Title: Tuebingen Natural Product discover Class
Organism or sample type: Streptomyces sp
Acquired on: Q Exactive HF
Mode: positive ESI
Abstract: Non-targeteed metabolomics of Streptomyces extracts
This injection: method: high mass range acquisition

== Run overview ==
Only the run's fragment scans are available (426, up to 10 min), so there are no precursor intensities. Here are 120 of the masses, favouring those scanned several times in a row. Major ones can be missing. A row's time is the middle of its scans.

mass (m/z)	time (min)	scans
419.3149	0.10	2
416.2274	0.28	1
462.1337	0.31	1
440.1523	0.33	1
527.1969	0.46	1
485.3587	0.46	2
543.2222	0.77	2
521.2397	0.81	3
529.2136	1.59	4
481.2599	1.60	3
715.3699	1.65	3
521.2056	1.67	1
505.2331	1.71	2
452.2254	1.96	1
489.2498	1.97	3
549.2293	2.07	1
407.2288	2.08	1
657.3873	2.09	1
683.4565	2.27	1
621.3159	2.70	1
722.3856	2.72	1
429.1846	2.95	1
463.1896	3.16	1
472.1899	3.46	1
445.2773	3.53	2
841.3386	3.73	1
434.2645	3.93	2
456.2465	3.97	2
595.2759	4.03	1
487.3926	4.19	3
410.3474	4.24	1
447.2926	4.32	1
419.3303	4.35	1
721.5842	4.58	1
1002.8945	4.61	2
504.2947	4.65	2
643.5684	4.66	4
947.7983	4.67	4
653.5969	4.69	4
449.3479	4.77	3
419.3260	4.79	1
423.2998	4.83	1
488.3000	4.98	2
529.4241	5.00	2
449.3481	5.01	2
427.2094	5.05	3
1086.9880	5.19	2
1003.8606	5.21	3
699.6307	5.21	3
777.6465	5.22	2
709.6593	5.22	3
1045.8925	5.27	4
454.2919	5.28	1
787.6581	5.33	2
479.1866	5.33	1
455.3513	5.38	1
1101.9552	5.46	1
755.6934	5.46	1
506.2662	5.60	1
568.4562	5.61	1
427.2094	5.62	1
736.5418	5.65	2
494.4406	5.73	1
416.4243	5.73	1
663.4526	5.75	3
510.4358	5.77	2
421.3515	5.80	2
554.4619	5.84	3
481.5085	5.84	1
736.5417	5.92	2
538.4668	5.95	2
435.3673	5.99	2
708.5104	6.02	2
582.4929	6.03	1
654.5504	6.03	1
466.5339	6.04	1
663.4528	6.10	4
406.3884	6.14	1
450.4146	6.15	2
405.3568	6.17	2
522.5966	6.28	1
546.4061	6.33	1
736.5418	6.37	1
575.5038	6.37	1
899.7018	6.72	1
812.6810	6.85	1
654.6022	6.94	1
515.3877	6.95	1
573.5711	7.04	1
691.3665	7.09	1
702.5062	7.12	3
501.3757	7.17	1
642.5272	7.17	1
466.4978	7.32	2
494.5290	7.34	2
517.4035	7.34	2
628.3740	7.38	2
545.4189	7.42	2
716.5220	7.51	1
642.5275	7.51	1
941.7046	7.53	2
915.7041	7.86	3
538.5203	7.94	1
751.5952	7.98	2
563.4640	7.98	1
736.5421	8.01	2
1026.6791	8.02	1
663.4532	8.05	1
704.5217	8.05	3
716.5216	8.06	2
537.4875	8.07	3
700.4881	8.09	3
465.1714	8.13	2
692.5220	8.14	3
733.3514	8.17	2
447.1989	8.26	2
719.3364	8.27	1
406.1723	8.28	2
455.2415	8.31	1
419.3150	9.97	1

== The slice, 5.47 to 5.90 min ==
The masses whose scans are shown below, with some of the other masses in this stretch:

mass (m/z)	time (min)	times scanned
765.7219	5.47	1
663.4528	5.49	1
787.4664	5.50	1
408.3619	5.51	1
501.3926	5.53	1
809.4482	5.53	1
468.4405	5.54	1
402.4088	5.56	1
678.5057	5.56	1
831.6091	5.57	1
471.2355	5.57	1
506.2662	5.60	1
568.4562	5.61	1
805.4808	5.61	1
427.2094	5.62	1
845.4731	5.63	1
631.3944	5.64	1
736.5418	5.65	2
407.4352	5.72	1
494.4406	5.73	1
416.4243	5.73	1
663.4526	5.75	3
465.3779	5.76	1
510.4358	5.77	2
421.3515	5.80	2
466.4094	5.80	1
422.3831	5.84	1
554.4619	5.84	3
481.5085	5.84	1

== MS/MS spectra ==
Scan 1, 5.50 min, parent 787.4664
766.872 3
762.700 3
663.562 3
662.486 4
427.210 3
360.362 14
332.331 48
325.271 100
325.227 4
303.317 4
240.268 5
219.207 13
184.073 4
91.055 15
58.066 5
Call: Tentative composition C36H76NaO12S2+. Another ion of the same compound would help confirm this.
Peaks: 325.271 C18H38NaO3+; 91.055 C7H7+

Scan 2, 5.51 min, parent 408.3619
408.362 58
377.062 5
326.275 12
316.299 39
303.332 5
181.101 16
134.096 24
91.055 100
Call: C29H46N+; most likely C29H46N as [M]+. No structure assigned.
Peaks: 408.362 C29H46N+ precursor; 316.299 C22H38N+ loss of C7H8; 181.101 C14H13+; 134.096 C9H12N+; 91.055 C7H7+
Candidates for C29H46N [M]+, with the chance of each: CCCCCCCCCCCCCC[N+](C)(Cc1ccccc1)Cc1ccccc1 (in silico) 0.17; something else 0.83

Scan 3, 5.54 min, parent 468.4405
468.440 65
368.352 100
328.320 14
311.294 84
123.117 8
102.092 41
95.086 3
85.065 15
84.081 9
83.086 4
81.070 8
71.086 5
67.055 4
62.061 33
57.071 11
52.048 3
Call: Likely CCCCCCCCCCCCCCCCCC(=O)OCCN1C(C)(C)CC(O)CC1(C)C or a close isomer (C29H57NO3, [M+H]+). Likely class: Fatty Acyls.
Peaks: 468.440 C29H58NO3+ precursor; 368.352 C23H46NO2+; 123.117 C9H15+; 102.092 C5H12NO+; 85.065 C5H9O+; 84.081 C5H10N+; 81.070 C6H9+; 71.086 C5H11+; 62.061 C2H8NO+; 57.071 C4H9+

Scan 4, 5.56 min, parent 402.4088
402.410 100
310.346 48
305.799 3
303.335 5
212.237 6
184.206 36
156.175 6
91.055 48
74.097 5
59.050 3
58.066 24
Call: C28H52N+; most likely C28H52N as [M]+. No structure assigned. Likely class: Benzene and substituted derivatives.
Peaks: 402.410 C28H52N+ precursor; 212.237 C14H30N+; 184.206 C12H26N+; 156.175 C10H22N+; 91.055 C7H7+; 74.097 C4H12N+; 58.066 C3H8N+
Candidates for C28H52N [M]+, with the chance of each: benzyl-didecyl-methylazanium, CCCCCCCCCC[N+](C)(CCCCCCCCCC)Cc1ccccc1 0.44; benzyl-dimethyl-nonadecylazanium, CCCCCCCCCCCCCCCCCCC[N+](C)(C)Cc1ccccc1 0.07; something else 0.49

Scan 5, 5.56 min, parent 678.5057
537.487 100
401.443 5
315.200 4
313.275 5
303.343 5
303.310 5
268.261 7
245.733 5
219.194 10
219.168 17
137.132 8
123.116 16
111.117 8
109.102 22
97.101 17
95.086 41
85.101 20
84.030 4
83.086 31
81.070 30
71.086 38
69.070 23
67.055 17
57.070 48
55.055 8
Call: Lipid: PE 31:0 (C36H72NO8P, [M+H]+).
Peaks: 537.487 C34H65O4+; 313.275 C19H37O3+; 137.132 C10H17+; 123.116 C9H15+; 111.117 C8H15+; 109.102 C8H13+; 97.101 C7H13+; 95.086 C7H11+; 85.101 C6H13+; 83.086 C6H11+; 81.070 C6H9+; 71.086 C5H11+; 69.070 C5H9+; 67.055 C5H7+; 57.070 C4H9+; 55.055 C4H7+

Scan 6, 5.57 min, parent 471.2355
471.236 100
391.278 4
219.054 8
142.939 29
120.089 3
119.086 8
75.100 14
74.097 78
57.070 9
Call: Small ions: 119.086 C9H11+, 74.097 C4H12N+.

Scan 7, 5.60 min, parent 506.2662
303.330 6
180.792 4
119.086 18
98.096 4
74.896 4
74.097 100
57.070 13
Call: Candidate ion formulas, none certain: C27H41NO6P+ 0.78. The first would be C27H40NO6P as [M+H]+. Assuming C27H41NO6P+: assigned product ions: 119.086 C9H11+, 74.097 C4H12N+, 57.070 C4H9+.

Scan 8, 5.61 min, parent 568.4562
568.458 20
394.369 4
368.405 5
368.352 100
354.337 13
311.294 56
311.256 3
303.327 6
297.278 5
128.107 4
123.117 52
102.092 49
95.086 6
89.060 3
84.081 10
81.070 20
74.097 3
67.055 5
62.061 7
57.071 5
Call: C33H62NO6+; most likely C33H61NO6 as [M+H]+. No structure assigned. Likely class: Fatty Acyls.
Peaks: 568.458 C33H62NO6+ precursor; 394.369 C25H48NO2+; 368.352 C23H46NO2+; 354.337 C22H44NO2+; 311.294 C20H39O2+; 128.107 C7H14NO+; 123.117 C9H15+; 102.092 C5H12NO+; 95.086 C7H11+; 84.081 C5H10N+; 81.070 C6H9+; 67.055 C5H7+; 62.061 C2H8NO+; 57.071 C4H9+
Candidates for C33H61NO6 [M+H]+, with the chance of each: CCCCCCCCCCCCCCCCCC(=O)OCCN1C(C)(C)CC(OC(=O)CCC(=O)O)CC1(C)C (in silico) 0.22; something else 0.78

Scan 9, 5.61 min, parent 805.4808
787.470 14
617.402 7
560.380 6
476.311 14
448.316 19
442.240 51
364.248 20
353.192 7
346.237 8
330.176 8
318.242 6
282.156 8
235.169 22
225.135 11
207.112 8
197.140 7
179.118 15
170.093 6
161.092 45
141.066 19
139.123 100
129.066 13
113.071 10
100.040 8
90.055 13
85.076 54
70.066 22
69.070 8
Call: C39H65N8O10+; most likely C39H64N8O10 as [M+H]+. No structure assigned.
Peaks: 787.470 C39H63N8O9+ loss of H2O; 442.240 C17H36N3O10+; 353.192 C14H29N2O8+; 330.176 C12H28NO9+; 235.169 C15H23O2+; 225.135 C10H17N4O2+; 197.140 C9H17N4O+; 179.118 C10H15N2O+; 170.093 C7H12N3O2+; 161.092 C6H13N2O3+; 141.066 C6H9N2O2+; 139.123 C8H15N2+; 129.066 C5H9N2O2+; 113.071 C5H9N2O+; 100.040 C4H6NO2+; 90.055 C3H8NO2+; 85.076 C4H9N2+; 70.066 C4H8N+; 69.070 C5H9+

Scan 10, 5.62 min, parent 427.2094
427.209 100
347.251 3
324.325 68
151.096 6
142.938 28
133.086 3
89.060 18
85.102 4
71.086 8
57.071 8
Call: Small ions: 89.060 C4H9O2+, 85.102 C6H13+, 71.086 C5H11+.

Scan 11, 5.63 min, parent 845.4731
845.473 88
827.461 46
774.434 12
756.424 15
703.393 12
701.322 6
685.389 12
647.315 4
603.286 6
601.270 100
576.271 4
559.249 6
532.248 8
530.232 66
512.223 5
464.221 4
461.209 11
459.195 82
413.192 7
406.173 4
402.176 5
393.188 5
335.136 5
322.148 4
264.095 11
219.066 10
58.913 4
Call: Tentative composition C39H66N8NaO11+.
Peaks: 845.473 C39H66N8NaO11+ precursor; 701.322 C30H46N8NaO10+; 603.286 C25H40N8NaO8+; 601.270 C25H38N8NaO8+; 532.248 C21H39N3NaO11+; 530.232 C21H37N3NaO11+; 406.173 C18H24N5O6+; 335.136 C15H19N4O5+; 264.095 C10H15N3NaO4+
Candidates for C39H66N8O11 [M+Na]+, with the chance of each: CCC(C)CC1CCC(O)(C(C)(O)C(=O)NC2C(=O)N3NCCCC3C(=O)N3NCCCC3C(=O)NCC(=O)N(C)CC(=O)N(C)CC(=O)OC2C(C)C)OC1CC 0.18; something else 0.82

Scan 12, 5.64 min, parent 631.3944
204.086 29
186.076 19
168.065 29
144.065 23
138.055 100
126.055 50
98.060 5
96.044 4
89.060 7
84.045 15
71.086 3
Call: Small ions: 168.065 C8H10NO3+, 144.065 C6H10NO3+, 138.055 C7H8NO2+, 126.055 C6H8NO2+, 98.060 C5H8NO+, 89.060 C4H9O2+, 84.045 C4H6NO+.

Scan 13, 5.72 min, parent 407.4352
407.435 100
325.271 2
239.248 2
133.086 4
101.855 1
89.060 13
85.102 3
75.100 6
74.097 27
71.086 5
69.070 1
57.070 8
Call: Small ions: 133.086 C6H13O3+, 89.060 C4H9O2+, 85.102 C6H13+, 74.097 C4H12N+, 71.086 C5H11+.

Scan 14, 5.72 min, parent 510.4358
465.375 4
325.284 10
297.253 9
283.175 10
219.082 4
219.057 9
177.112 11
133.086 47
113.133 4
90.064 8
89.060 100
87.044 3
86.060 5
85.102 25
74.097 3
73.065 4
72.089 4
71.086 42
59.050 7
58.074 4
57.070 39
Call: [M+NH4]+ of C27H56O7; a weak lead is CCCCCCCCCCCCCCCOCCOCCOCCOCCOCCOCCO or something close to it.
Peaks: 283.175 C12H27O7+; 113.133 C8H17+; 85.102 C6H13+; 71.086 C5H11+; 59.050 C3H7O+; 57.070 C4H9+

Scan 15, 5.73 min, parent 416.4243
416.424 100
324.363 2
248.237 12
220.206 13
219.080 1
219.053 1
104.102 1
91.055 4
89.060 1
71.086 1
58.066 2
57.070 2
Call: C29H54N+; most likely C29H54N as [M]+. No structure assigned.
Peaks: 416.424 C29H54N+ precursor; 324.363 C22H46N+ loss of C7H8; 248.237 C17H30N+; 220.206 C15H26N+; 91.055 C7H7+; 71.086 C5H11+; 58.066 C3H8N+; 57.070 C4H9+
Candidates for C29H54N [M]+, with the chance of each: 4-decyl-1-tetradecylpyridin-1-ium, CCCCCCCCCCCCCC[n+]1ccc(CCCCCCCCCC)cc1 0.24; 3-decyl-1-tetradecylpyridin-1-ium, CCCCCCCCCCCCCC[n+]1cccc(CCCCCCCCCC)c1 0.12; 1,4-didodecylpyridin-1-ium, CCCCCCCCCCCCc1cc[n+](CCCCCCCCCCCC)cc1 0.04; CCCCCCCCCCCCCC[N+](C)(C)CCCCCCCc1ccccc1 (in silico) 0.03; CCCCCCCCCCCC[N+](C)(C)CCCCCCCCCc1ccccc1 (in silico) 0.03; something else 0.54

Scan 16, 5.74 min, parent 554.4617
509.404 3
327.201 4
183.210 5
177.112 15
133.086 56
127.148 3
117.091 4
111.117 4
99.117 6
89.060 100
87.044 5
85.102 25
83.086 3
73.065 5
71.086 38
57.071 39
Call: [M+NH4]+ of C29H60O8; a weak lead is CCCCCCCCCCCCCCCOCCOCCOCCOCCOCCOCCOCCO or something close to it.
Peaks: 327.201 C14H31O8+; 183.210 C13H27+; 99.117 C7H15+; 87.044 C4H7O2+; 85.102 C6H13+; 73.065 C4H9O+; 71.086 C5H11+; 57.071 C4H9+

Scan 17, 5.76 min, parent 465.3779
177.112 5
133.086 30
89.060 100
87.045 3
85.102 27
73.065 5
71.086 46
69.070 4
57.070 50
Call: Ion formula C25H53O7+; adduct and structure open.
Peaks: 85.102 C6H13+; 73.065 C4H9O+; 71.086 C5H11+; 69.070 C5H9+; 57.070 C4H9+

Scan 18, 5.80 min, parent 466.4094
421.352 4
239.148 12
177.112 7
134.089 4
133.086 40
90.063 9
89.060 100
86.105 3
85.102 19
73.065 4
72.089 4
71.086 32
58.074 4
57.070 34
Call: [M+NH4]+ of C25H52O6; a weak lead is CCCCCCCCCCCCCCCOCCOCCOCCOCCOCCO or something close to it.
Peaks: 239.148 C10H23O6+; 85.102 C6H13+; 71.086 C5H11+; 57.070 C4H9+

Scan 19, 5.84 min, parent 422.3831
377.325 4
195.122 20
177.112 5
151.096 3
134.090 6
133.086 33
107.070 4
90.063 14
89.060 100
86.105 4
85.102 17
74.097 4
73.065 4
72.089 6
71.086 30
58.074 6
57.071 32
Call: [M+NH4]+ of C23H48O5; a weak lead is 2-[2-[2-(2-pentadecoxyethoxy)ethoxy]ethoxy]ethanol, CCCCCCCCCCCCCCCOCCOCCOCCOCCO or something close to it. Likely class: Organooxygen compounds.
Peaks: 195.122 C8H19O5+; 85.102 C6H13+; 71.086 C5H11+; 57.071 C4H9+

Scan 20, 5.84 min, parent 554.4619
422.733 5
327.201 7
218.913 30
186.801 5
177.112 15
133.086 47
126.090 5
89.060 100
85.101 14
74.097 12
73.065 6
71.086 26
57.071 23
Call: [M+NH4]+ of C29H60O8; a weak lead is CCCCCCCCCCCCCCCOCCOCCOCCOCCOCCOCCOCCO or something close to it. Likely class: Organooxygen compounds.
Peaks: 85.101 C6H13+; 73.065 C4H9O+; 71.086 C5H11+; 57.071 C4H9+

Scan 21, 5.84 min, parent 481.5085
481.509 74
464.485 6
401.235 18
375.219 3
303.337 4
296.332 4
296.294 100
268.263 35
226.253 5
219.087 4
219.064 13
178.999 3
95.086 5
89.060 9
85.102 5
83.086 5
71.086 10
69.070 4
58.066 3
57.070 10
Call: C31H65N2O+; most likely C31H64N2O as [M+H]+. No structure assigned.

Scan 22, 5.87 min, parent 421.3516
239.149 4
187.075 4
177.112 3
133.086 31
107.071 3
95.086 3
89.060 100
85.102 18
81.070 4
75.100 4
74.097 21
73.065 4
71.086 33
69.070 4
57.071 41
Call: C23H49O6+; most likely C23H48O6 as [M+H]+. No structure assigned. Likely class: Organooxygen compounds.
Peaks: 85.102 C6H13+; 81.070 C6H9+; 71.086 C5H11+; 69.070 C5H9+; 57.071 C4H9+

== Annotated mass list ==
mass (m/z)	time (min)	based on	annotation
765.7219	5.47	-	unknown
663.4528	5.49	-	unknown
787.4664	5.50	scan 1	tentatively C36H76NaO12S2+
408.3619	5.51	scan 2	probably C29H46N [M]+
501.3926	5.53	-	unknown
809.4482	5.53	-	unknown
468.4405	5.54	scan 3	likely CCCCCCCCCCCCCCCCCC(=O)OCCN1C(C)(C)CC(O)CC1(C)C or an isomer, C29H57NO3 [M+H]+, usually a lab contaminant
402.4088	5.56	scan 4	probably C28H52N [M]+
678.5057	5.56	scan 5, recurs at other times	PE 31:0, C36H72NO8P [M+H]+ (perhaps background, or a peak's tail)
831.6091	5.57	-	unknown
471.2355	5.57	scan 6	unknown
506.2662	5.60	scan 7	unknown
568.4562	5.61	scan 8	probably C33H61NO6 [M+H]+
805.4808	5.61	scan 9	probably C39H64N8O10 [M+H]+
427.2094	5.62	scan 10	unknown
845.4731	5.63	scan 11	tentatively C39H66N8NaO11+
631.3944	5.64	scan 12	unknown
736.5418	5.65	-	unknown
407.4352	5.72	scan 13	unknown
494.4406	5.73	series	likely a PEG-type polymer or detergent, one of a series with steps of C2H4O
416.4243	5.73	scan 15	probably C29H54N [M]+
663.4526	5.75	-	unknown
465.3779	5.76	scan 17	C25H53O7+
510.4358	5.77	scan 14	tentatively CCCCCCCCCCCCCCCOCCOCCOCCOCCOCCOCCO or an isomer, C27H56O7 [M+NH4]+, usually a lab contaminant
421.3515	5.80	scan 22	probably C23H48O6 [M+H]+
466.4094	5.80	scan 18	tentatively CCCCCCCCCCCCCCCOCCOCCOCCOCCOCCO or an isomer, C25H52O6 [M+NH4]+, usually a lab contaminant
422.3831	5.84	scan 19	tentatively 2-[2-[2-(2-pentadecoxyethoxy)ethoxy]ethoxy]ethanol or an isomer, C23H48O5 [M+NH4]+, usually a lab contaminant
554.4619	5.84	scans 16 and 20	tentatively CCCCCCCCCCCCCCCOCCOCCOCCOCCOCCOCCOCCO or an isomer, C29H60O8 [M+NH4]+, usually a lab contaminant
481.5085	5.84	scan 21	probably C31H64N2O [M+H]+